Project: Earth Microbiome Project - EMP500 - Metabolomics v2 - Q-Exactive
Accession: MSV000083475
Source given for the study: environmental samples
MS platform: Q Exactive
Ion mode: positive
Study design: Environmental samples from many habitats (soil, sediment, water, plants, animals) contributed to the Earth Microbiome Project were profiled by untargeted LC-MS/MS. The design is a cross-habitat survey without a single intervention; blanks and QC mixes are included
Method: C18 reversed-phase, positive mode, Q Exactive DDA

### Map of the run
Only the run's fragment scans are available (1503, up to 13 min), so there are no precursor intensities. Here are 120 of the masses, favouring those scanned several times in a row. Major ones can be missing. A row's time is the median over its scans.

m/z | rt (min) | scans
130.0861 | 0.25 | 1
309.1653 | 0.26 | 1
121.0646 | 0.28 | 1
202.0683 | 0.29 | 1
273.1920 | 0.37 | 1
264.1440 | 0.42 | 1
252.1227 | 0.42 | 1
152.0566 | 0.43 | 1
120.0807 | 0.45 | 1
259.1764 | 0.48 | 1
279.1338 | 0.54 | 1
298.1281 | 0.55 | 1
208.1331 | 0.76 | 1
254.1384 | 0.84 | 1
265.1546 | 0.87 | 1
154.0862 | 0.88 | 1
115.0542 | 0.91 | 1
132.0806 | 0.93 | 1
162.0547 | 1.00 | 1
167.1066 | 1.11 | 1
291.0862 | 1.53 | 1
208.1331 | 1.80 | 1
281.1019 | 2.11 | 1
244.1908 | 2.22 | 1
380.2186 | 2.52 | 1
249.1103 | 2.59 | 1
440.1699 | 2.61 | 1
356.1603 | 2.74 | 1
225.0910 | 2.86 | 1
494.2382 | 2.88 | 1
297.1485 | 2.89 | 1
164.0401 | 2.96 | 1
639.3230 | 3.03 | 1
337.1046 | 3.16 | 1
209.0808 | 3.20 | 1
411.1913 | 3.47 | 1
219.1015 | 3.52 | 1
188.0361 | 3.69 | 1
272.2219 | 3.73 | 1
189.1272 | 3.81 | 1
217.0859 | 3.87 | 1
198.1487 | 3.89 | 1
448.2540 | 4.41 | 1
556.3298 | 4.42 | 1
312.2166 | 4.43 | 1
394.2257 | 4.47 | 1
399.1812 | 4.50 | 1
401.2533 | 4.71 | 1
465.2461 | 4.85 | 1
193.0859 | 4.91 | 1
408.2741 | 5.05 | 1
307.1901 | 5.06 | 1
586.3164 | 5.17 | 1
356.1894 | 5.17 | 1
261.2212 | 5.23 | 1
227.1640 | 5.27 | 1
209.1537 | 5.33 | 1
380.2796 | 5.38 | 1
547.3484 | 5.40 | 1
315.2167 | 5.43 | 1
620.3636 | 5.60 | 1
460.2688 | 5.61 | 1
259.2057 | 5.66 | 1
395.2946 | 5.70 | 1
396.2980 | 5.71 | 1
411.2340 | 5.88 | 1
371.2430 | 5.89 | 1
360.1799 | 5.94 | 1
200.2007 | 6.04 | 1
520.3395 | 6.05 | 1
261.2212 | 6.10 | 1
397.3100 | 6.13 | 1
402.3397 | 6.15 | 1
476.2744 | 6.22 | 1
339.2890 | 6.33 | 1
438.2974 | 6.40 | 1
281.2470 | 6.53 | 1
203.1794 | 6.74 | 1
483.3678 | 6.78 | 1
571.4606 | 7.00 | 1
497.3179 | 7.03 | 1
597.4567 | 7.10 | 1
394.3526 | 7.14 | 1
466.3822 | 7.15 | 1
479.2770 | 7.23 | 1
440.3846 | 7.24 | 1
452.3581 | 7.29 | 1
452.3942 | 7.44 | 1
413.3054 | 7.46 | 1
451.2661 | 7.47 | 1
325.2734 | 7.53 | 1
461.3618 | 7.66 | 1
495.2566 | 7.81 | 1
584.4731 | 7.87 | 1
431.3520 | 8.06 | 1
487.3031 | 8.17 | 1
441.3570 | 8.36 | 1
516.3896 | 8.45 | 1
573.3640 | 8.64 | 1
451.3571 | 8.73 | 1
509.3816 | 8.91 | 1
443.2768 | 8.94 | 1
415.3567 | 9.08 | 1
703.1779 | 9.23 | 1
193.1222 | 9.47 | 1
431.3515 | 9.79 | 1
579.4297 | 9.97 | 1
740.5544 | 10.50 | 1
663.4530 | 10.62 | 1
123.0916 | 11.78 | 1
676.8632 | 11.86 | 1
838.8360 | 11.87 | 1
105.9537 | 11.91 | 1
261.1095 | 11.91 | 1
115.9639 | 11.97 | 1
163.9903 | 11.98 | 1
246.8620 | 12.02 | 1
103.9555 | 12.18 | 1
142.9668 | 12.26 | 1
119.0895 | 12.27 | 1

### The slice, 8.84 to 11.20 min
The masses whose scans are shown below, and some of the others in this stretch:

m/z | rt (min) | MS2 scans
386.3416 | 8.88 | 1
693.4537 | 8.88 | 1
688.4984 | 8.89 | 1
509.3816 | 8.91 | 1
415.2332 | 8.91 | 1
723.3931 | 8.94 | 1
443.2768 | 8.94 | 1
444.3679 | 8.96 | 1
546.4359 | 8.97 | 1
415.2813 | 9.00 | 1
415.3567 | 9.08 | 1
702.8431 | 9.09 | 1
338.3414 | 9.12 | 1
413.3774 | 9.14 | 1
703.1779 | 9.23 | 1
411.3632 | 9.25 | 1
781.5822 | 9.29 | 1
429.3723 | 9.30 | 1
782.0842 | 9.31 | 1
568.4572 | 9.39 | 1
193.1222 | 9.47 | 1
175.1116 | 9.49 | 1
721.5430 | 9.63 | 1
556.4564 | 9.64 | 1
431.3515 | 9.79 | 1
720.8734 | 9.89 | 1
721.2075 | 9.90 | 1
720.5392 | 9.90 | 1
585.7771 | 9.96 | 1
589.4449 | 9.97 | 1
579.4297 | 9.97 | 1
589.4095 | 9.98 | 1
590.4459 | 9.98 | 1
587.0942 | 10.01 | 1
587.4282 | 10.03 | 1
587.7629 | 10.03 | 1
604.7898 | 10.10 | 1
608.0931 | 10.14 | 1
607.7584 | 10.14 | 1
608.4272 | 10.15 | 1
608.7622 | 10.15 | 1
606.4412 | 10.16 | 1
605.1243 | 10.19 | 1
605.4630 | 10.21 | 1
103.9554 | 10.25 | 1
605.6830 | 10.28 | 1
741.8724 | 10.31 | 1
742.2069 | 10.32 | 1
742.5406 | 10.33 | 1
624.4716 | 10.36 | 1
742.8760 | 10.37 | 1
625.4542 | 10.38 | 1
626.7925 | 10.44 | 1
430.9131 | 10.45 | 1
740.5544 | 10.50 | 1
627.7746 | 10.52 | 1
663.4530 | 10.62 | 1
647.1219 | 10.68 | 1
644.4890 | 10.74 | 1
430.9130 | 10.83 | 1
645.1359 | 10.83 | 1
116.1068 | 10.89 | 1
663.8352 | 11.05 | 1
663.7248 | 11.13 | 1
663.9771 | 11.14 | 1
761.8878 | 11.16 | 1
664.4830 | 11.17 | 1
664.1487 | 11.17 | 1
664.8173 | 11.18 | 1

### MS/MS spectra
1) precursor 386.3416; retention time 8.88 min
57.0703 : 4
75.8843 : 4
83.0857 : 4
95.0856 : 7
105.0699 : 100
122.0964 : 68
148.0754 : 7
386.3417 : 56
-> Tentatively the lipid FA 18:1 amide of phenethylamine (C26H43NO, [M+H]+). Estimated probability 0.54.
Fragment ions: 386.3417 = precursor | 148.0754 = C9H10NO+ | 122.0964 = C8H12N+ | 105.0699 = C8H9+ | 95.0856 = C7H11+ | 83.0857 = C6H11+

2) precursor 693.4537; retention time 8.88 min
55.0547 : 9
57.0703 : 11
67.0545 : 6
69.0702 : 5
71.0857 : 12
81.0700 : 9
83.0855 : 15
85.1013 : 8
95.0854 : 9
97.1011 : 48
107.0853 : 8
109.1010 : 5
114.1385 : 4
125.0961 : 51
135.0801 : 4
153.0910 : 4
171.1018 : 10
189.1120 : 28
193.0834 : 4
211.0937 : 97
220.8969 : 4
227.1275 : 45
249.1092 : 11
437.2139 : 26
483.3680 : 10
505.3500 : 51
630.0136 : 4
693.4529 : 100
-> Tentative composition C37H66NaO10+.
Fragment ions: 693.4529 = precursor | 505.3500 = C28H50NaO6+ | 483.3680 = C28H51O6+ | 437.2139 = C21H34NaO8+ | 249.1092 = C12H18NaO4+ | 227.1275 = C12H19O4+ | 211.0937 = C9H16NaO4+ | 193.0834 = C9H14NaO3+ | 189.1120 = C9H17O4+ | 171.1018 = C9H15O3+ | 153.0910 = C9H13O2+ | 135.0801 = C9H11O+ | 125.0961 = C8H13O+ | 109.1010 = C8H13+ | 107.0853 = C8H11+ | 97.1011 = C7H13+ | 95.0854 = C7H11+ | 85.1013 = C6H13+ | 83.0855 = C6H11+ | 81.0700 = C6H9+ | 71.0857 = C5H11+ | 69.0702 = C5H9+ | 67.0545 = C5H7+ | 57.0703 = C4H9+ | 55.0547 = C4H7+

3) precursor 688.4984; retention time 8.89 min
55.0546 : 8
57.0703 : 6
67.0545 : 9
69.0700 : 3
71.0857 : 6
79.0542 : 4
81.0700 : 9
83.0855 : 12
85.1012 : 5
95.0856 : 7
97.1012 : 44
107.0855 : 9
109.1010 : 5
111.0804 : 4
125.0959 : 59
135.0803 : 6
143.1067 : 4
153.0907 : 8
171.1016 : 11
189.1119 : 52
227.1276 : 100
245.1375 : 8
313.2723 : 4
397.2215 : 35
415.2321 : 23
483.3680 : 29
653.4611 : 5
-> Tentative composition C37H70NO10+.
Fragment ions: 653.4611 = C37H65O9+ (loss of H2O + NH3) | 483.3680 = C28H51O6+ | 415.2321 = C21H35O8+ | 245.1375 = C12H21O5+ | 227.1276 = C12H19O4+ | 189.1119 = C9H17O4+ | 171.1016 = C9H15O3+ | 153.0907 = C9H13O2+ | 143.1067 = C8H15O2+ | 135.0803 = C9H11O+ | 125.0959 = C8H13O+ | 109.1010 = C8H13+ | 107.0855 = C8H11+ | 97.1012 = C7H13+ | 95.0856 = C7H11+ | 85.1012 = C6H13+ | 83.0855 = C6H11+ | 81.0700 = C6H9+ | 71.0857 = C5H11+ | 67.0545 = C5H7+ | 57.0703 = C4H9+ | 55.0546 = C4H7+

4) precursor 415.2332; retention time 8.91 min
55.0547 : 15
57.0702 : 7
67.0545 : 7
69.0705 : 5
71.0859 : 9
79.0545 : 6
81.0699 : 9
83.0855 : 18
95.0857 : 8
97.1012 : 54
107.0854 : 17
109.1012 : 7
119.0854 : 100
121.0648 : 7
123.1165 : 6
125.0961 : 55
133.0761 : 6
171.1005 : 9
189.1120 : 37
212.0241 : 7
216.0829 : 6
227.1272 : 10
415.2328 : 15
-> Tentative composition C21H35O8+. This scan alone may not settle the call. Estimated probability 0.88.
Fragment ions: 415.2328 = precursor | 227.1272 = C12H19O4+ | 189.1120 = C9H17O4+ | 171.1005 = C9H15O3+ | 125.0961 = C8H13O+ | 123.1165 = C9H15+ | 121.0648 = C8H9O+ | 119.0854 = C9H11+ | 109.1012 = C8H13+ | 107.0854 = C8H11+ | 97.1012 = C7H13+ | 95.0857 = C7H11+ | 83.0855 = C6H11+ | 81.0699 = C6H9+ | 79.0545 = C6H7+ | 71.0859 = C5H11+ | 69.0705 = C5H9+ | 67.0545 = C5H7+ | 57.0702 = C4H9+ | 55.0547 = C4H7+

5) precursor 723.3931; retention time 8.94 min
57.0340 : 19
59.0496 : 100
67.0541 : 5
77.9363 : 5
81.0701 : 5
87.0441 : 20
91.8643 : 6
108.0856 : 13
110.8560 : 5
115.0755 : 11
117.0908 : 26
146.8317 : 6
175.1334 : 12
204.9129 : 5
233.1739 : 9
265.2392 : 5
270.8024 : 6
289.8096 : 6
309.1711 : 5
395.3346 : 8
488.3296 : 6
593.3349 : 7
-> Fragments with one fitting formula: 117.0908 C6H13O2+, 115.0755 C6H11O2+, 87.0441 C4H7O2+, 81.0701 C6H9+, 67.0541 C5H7+, 59.0496 C3H7O+, 57.0340 C3H5O+.

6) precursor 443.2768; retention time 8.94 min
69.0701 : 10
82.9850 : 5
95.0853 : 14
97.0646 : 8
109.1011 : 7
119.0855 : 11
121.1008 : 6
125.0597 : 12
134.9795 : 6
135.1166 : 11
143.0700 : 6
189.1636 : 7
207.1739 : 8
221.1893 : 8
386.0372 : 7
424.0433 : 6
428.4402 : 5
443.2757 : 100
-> Tentative composition C25H40NaO5+. Another ion of the same compound would help confirm this. Estimated probability 0.52.
Fragment ions: 443.2757 = precursor | 221.1893 = C15H25O+ | 207.1739 = C14H23O+ | 189.1636 = C14H21+ | 143.0700 = C7H11O3+ | 135.1166 = C10H15+ | 125.0597 = C7H9O2+ | 121.1008 = C9H13+ | 119.0855 = C9H11+ | 109.1011 = C8H13+ | 97.0646 = C6H9O+ | 95.0853 = C7H11+ | 69.0701 = C5H9+

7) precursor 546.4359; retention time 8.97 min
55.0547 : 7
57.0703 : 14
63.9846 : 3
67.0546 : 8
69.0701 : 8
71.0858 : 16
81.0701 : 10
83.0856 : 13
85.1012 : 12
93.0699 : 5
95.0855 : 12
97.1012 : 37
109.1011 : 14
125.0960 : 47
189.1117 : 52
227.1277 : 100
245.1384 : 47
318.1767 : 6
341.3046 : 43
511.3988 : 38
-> Likely formula C30H56O7 ([M+NH4]+, ion C30H60NO7+). Estimated probability 0.98. Class: Glycerolipids.
Fragment ions: 511.3988 = C30H55O6+ (loss of H2O + NH3) | 341.3046 = C21H41O3+ | 245.1384 = C12H21O5+ | 227.1277 = C12H19O4+ | 189.1117 = C9H17O4+ | 125.0960 = C8H13O+ | 109.1011 = C8H13+ | 97.1012 = C7H13+ | 95.0855 = C7H11+ | 93.0699 = C7H9+ | 85.1012 = C6H13+ | 83.0856 = C6H11+ | 81.0701 = C6H9+ | 71.0858 = C5H11+ | 69.0701 = C5H9+ | 67.0546 = C5H7+ | 57.0703 = C4H9+ | 55.0547 = C4H7+

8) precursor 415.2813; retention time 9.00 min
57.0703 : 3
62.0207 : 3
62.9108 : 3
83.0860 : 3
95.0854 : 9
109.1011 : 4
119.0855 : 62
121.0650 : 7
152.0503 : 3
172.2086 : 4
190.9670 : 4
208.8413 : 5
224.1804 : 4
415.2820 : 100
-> Tentative composition C24H40NaO4+. Estimated probability 0.55.
Fragment ions: 415.2820 = precursor | 121.0650 = C8H9O+ | 119.0855 = C9H11+ | 109.1011 = C8H13+ | 95.0854 = C7H11+ | 83.0860 = C6H11+ | 57.0703 = C4H9+

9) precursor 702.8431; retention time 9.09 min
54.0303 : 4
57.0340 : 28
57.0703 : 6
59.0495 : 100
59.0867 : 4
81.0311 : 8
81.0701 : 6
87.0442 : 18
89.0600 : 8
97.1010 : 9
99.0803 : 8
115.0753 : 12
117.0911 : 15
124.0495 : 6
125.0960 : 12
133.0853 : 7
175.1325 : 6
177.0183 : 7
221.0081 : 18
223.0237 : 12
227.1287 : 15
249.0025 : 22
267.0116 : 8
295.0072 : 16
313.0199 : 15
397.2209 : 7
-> Fragments with one fitting formula: 125.0960 C8H13O+, 117.0911 C6H13O2+, 115.0753 C6H11O2+, 99.0803 C6H11O+, 97.1010 C7H13+, 89.0600 C4H9O2+, 87.0442 C4H7O2+, 81.0701 C6H9+, 59.0495 C3H7O+, 57.0703 C4H9+, 57.0340 C3H5O+.

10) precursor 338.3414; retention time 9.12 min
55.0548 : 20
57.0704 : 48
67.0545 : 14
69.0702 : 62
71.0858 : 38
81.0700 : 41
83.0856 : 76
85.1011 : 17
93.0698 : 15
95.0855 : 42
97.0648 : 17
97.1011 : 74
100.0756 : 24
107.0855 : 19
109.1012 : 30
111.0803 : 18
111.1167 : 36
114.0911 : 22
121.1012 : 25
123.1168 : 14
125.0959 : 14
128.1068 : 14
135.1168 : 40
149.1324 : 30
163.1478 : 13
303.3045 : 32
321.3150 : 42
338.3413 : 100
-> Likely formula C22H43NO ([M+H]+, ion C22H44NO+). Estimated probability 0.95. Class: Fatty Acyls.
Fragment ions: 338.3413 = precursor | 321.3150 = C22H41O+ (loss of NH3) | 303.3045 = C22H39+ (loss of H2O + NH3) | 163.1478 = C12H19+ | 149.1324 = C11H17+ | 135.1168 = C10H15+ | 128.1068 = C7H14NO+ | 125.0959 = C8H13O+ | 123.1168 = C9H15+ | 121.1012 = C9H13+ | 114.0911 = C6H12NO+ | 111.1167 = C8H15+ | 111.0803 = C7H11O+ | 109.1012 = C8H13+ | 107.0855 = C8H11+ | 100.0756 = C5H10NO+ | 97.1011 = C7H13+ | 97.0648 = C6H9O+ | 95.0855 = C7H11+ | 93.0698 = C7H9+ | 85.1011 = C6H13+ | 83.0856 = C6H11+ | 81.0700 = C6H9+ | 71.0858 = C5H11+ | 69.0702 = C5H9+ | 67.0545 = C5H7+ | 57.0704 = C4H9+ | 55.0548 = C4H7+

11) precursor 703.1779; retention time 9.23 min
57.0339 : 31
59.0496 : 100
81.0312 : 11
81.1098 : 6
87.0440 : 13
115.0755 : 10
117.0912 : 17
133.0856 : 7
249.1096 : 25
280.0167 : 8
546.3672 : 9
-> Formula candidates: C38H32NaO12+, score 0.63. Top candidate: [M+Na]+ of C38H32O12. Assuming C38H32NaO12+: peaks explained: 249.1096 C12H18NaO4+, 133.0856 C6H13O3+, 117.0912 C6H13O2+, 115.0755 C6H11O2+, 87.0440 C4H7O2+, 81.0312 C3H6NaO+, 59.0496 C3H7O+, 57.0339 C3H5O+.

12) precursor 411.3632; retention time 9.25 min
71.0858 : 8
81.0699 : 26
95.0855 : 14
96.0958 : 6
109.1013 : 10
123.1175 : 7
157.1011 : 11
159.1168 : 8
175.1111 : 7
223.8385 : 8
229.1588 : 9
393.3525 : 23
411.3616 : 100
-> Tentative composition C29H47O+. Estimated probability 0.74.
Candidates for C29H46O [M+H]+, with the chance of each: CC(C)CCCC(C)C1CCC2C3=CC=C4C(C)(CCC(O)C4(C)C)C3=CCC21C (5%) | C=C1C(=O)CC2CCC3(C)C4CCC5(C)C(C(C)CCCC(C)C)CCC5C4CC123 (5%) | Stigmasta-3,5-dien-7-one, CCC(CCC(C)C1CCC2C3C(=O)C=C4C=CCCC4(C)C3CCC12C)C(C)C (5%) | something else (85%)
Fragment ions: 411.3616 = precursor | 393.3525 = C29H45+ (loss of H2O) | 229.1588 = C16H21O+ | 175.1111 = C12H15O+ | 159.1168 = C12H15+ | 157.1011 = C12H13+ | 123.1175 = C9H15+ | 109.1013 = C8H13+ | 95.0855 = C7H11+ | 81.0699 = C6H9+ | 71.0858 = C5H11+

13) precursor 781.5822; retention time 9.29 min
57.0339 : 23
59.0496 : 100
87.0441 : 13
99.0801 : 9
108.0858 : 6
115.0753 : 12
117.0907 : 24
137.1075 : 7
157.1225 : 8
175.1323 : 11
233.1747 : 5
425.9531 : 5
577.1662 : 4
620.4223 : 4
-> Fragments with one fitting formula: 157.1225 C9H17O2+, 137.1075 C8H13N2+, 117.0907 C6H13O2+, 115.0753 C6H11O2+, 99.0801 C6H11O+, 87.0441 C4H7O2+, 59.0496 C3H7O+, 57.0339 C3H5O+.

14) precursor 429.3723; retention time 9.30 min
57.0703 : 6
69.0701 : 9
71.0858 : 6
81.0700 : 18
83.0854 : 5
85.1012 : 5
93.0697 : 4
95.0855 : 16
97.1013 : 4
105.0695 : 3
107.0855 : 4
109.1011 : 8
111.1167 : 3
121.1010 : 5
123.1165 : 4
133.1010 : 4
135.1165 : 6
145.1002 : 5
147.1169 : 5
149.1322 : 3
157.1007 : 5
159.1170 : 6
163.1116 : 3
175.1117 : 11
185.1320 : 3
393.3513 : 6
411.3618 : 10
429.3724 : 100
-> Tentatively CCC(CCC(C)C1CCC2C3C(=O)C=C4CC(O)CCC4(C)C3CCC12C)C(C)C or a related isomer (C29H48O2, [M+H]+). Estimated probability 0.51. Class: Steroids and steroid derivatives.
Candidates for C29H48O2 [M+H]+, with the chance of each: CCC(CCC(C)C1CCC2C3C(=O)C=C4CC(O)CCC4(C)C3CCC12C)C(C)C (40%) | Stigmastane-3,6-dione, CCC(CCC(C)C1CCC2C3CC(=O)C4CC(=O)CCC4(C)C3CCC12C)C(C)C (8%) | CCC(CCC(C)C1CCC2C3C(C=O)=C4CC(O)CCC4(C)C3CCC12C)C(C)C (4%) | CCC(CCC(C)C1CCC2C3C(=O)C(=O)C4CCCCC4(C)C3CCC12C)C(C)C (3%) | something else (45%)
Fragment ions: 429.3724 = precursor | 411.3618 = C29H47O+ (loss of H2O) | 393.3513 = C29H45+ (loss of 2 H2O) | 185.1320 = C14H17+ | 175.1117 = C12H15O+ | 163.1116 = C11H15O+ | 159.1170 = C12H15+ | 157.1007 = C12H13+ | 149.1322 = C11H17+ | 147.1169 = C11H15+ | 145.1002 = C11H13+ | 135.1165 = C10H15+ | 133.1010 = C10H13+ | 123.1165 = C9H15+ | 121.1010 = C9H13+ | 111.1167 = C8H15+ | 109.1011 = C8H13+ | 107.0855 = C8H11+ | 105.0695 = C8H9+ | 97.1013 = C7H13+ | 95.0855 = C7H11+ | 93.0697 = C7H9+ | 85.1012 = C6H13+ | 83.0854 = C6H11+ | 81.0700 = C6H9+ | 71.0858 = C5H11+ | 69.0701 = C5H9+ | 57.0703 = C4H9+

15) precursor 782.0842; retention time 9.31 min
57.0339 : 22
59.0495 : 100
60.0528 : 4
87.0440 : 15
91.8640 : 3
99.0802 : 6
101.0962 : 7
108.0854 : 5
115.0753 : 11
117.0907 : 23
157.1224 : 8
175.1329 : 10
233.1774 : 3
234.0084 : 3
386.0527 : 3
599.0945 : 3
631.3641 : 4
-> Fragments with one fitting formula: 157.1224 C9H17O2+, 117.0907 C6H13O2+, 115.0753 C6H11O2+, 101.0962 C6H13O+, 99.0802 C6H11O+, 87.0440 C4H7O2+, 59.0495 C3H7O+, 57.0339 C3H5O+.

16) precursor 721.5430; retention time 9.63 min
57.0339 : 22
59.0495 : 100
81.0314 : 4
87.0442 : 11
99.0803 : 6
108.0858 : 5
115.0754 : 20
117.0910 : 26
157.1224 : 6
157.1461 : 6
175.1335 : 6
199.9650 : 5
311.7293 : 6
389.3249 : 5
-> Fragments with one fitting formula: 157.1224 C9H17O2+, 117.0910 C6H13O2+, 115.0754 C6H11O2+, 99.0803 C6H11O+, 87.0442 C4H7O2+, 59.0495 C3H7O+, 57.0339 C3H5O+.

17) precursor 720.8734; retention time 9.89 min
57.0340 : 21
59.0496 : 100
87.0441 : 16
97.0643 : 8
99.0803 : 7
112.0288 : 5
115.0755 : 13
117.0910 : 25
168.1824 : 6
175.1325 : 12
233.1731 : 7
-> Fragments with one fitting formula: 117.0910 C6H13O2+, 115.0755 C6H11O2+, 99.0803 C6H11O+, 87.0441 C4H7O2+, 59.0496 C3H7O+, 57.0340 C3H5O+.

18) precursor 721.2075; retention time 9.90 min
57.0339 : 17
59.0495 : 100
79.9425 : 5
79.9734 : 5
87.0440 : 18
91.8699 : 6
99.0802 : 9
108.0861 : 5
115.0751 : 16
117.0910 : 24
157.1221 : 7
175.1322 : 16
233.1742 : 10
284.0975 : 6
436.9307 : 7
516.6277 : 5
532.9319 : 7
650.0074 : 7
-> Fragments with one fitting formula: 157.1221 C9H17O2+, 117.0910 C6H13O2+, 115.0751 C6H11O2+, 99.0802 C6H11O+, 87.0440 C4H7O2+, 59.0495 C3H7O+, 57.0339 C3H5O+. Formula candidates: C44H33O10+, score 0.48.

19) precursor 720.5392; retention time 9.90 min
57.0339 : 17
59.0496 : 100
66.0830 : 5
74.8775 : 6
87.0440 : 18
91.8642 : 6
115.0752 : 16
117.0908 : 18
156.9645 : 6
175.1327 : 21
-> Formula candidates: C42H74NO8+, score 0.52. Top candidate: [M+H]+ of C42H73NO8. Assuming C42H74NO8+: assigned product ions: 175.1327 C9H19O3+, 117.0908 C6H13O2+, 115.0752 C6H11O2+, 87.0440 C4H7O2+, 59.0496 C3H7O+, 57.0339 C3H5O+.

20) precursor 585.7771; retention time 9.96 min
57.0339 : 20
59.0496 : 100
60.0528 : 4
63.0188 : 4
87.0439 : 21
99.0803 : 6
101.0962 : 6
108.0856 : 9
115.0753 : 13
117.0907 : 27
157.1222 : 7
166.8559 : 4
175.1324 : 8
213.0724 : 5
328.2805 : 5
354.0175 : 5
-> Fragments with one fitting formula: 157.1222 C9H17O2+, 117.0907 C6H13O2+, 115.0753 C6H11O2+, 101.0962 C6H13O+, 99.0803 C6H11O+, 87.0439 C4H7O2+, 59.0496 C3H7O+, 57.0339 C3H5O+.

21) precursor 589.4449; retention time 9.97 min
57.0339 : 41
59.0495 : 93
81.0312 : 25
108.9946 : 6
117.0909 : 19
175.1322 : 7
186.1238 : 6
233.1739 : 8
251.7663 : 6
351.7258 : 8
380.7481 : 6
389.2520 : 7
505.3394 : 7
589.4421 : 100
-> Fragments with one fitting formula: 117.0909 C6H13O2+, 59.0495 C3H7O+, 57.0339 C3H5O+.

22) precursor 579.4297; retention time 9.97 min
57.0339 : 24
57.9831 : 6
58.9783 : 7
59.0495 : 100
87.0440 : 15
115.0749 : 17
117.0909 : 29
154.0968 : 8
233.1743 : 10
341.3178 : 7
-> Fragments with one fitting formula: 117.0909 C6H13O2+, 115.0749 C6H11O2+, 87.0440 C4H7O2+, 59.0495 C3H7O+, 57.0339 C3H5O+. Formula candidates: C36H61NaO2P+, score 0.18.

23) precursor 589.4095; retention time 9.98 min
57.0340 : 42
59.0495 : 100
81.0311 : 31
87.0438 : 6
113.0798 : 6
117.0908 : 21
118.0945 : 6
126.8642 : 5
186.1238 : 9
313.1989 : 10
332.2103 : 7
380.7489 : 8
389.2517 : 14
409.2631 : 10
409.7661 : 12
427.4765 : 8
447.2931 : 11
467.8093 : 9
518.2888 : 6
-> Fragments with one fitting formula: 117.0908 C6H13O2+, 87.0438 C4H7O2+, 59.0495 C3H7O+, 57.0340 C3H5O+.

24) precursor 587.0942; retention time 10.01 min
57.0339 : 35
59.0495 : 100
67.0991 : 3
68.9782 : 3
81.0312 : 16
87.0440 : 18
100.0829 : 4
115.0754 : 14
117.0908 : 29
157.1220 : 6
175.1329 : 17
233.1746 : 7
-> Formula candidates: C32H20NaO10+, score 0.64. Top candidate: [M+Na]+ of C32H20O10. Assuming C32H20NaO10+: peaks explained: 87.0440 C4H7O2+, 57.0339 C3H5O+.

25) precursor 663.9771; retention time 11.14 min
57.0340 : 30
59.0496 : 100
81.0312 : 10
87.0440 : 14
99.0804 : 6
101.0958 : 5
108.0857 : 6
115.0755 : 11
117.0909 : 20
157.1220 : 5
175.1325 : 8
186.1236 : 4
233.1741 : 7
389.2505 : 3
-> Fragments with one fitting formula: 117.0909 C6H13O2+, 115.0755 C6H11O2+, 99.0804 C6H11O+, 87.0440 C4H7O2+, 59.0496 C3H7O+, 57.0340 C3H5O+.

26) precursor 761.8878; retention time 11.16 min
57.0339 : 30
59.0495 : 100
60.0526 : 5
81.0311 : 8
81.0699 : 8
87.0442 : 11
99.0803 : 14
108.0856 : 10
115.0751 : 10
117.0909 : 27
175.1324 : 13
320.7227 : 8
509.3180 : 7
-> Fragments with one fitting formula: 117.0909 C6H13O2+, 115.0751 C6H11O2+, 99.0803 C6H11O+, 87.0442 C4H7O2+, 81.0699 C6H9+, 59.0495 C3H7O+, 57.0339 C3H5O+.

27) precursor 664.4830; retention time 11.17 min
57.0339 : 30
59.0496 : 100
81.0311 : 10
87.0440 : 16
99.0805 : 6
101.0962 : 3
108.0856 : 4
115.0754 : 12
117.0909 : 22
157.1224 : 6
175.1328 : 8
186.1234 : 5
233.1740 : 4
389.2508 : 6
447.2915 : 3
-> Fragments with one fitting formula: 157.1224 C9H17O2+, 117.0909 C6H13O2+, 115.0754 C6H11O2+, 99.0805 C6H11O+, 87.0440 C4H7O2+, 59.0496 C3H7O+, 57.0339 C3H5O+.

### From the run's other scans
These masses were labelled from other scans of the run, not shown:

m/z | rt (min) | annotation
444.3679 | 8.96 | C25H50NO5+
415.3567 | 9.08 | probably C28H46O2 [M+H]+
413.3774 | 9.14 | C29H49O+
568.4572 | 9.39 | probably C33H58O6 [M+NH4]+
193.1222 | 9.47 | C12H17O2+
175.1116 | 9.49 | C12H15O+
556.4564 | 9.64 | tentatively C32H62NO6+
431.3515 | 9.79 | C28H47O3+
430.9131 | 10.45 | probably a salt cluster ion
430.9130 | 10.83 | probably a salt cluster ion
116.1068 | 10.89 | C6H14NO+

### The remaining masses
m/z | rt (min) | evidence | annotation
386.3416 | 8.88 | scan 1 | tentatively FA 18:1 amide of phenethylamine, C26H43NO [M+H]+
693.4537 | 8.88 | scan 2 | tentatively C37H66NaO10+
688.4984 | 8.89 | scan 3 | tentatively C37H70NO10+
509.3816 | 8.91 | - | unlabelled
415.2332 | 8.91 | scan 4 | tentatively C21H35O8+
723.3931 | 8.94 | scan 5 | unlabelled
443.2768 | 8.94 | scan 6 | tentatively C25H40NaO5+
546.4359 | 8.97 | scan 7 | probably C30H56O7 [M+NH4]+
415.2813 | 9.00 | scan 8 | tentatively C24H40NaO4+
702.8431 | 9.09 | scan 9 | unlabelled
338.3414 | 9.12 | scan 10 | probably C22H43NO [M+H]+
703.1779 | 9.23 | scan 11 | unlabelled
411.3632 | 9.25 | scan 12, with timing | probably [M+H-H2O]+ of the molecule that gives 429.3723 (C29H48O2)
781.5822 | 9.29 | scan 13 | unlabelled
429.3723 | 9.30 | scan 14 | tentatively CCC(CCC(C)C1CCC2C3C(=O)C=C4CC(O)CCC4(C)C3CCC12C)C(C)C or an isomer, C29H48O2 [M+H]+
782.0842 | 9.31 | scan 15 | unlabelled
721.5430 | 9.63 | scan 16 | unlabelled
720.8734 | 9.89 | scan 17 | unlabelled
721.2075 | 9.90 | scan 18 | unlabelled
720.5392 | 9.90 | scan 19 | unlabelled
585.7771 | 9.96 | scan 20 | unlabelled
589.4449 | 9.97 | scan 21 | unlabelled
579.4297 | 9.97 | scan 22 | unlabelled
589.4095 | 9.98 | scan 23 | unlabelled
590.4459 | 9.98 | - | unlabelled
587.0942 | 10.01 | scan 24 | unlabelled
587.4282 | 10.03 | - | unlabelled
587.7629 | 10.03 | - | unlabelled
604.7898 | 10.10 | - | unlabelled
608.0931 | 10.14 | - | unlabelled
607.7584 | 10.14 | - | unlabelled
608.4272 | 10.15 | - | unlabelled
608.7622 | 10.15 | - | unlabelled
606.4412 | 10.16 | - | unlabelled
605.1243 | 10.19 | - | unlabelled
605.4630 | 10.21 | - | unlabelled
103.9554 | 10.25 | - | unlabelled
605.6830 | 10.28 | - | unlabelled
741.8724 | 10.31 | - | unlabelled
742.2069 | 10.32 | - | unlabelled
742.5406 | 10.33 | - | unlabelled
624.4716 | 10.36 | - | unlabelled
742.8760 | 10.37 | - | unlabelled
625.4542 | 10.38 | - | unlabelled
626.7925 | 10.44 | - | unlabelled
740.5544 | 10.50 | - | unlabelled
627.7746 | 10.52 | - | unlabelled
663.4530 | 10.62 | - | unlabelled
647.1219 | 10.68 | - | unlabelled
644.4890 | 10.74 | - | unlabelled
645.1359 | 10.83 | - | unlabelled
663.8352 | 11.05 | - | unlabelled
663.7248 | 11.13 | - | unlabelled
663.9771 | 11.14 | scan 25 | unlabelled
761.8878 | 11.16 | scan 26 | unlabelled
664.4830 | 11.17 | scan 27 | unlabelled
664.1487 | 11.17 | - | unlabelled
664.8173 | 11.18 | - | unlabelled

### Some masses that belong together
- At 9.30 min, 2 masses probably come from one molecule, tentatively CCC(CCC(C)C1CCC2C3C(=O)C=C4CC(O)CCC4(C)C3CCC12C)C(C)C or an isomer (C29H48O2): 429.3723 [M+H]+ and 411.3632 [M+H-H2O]+.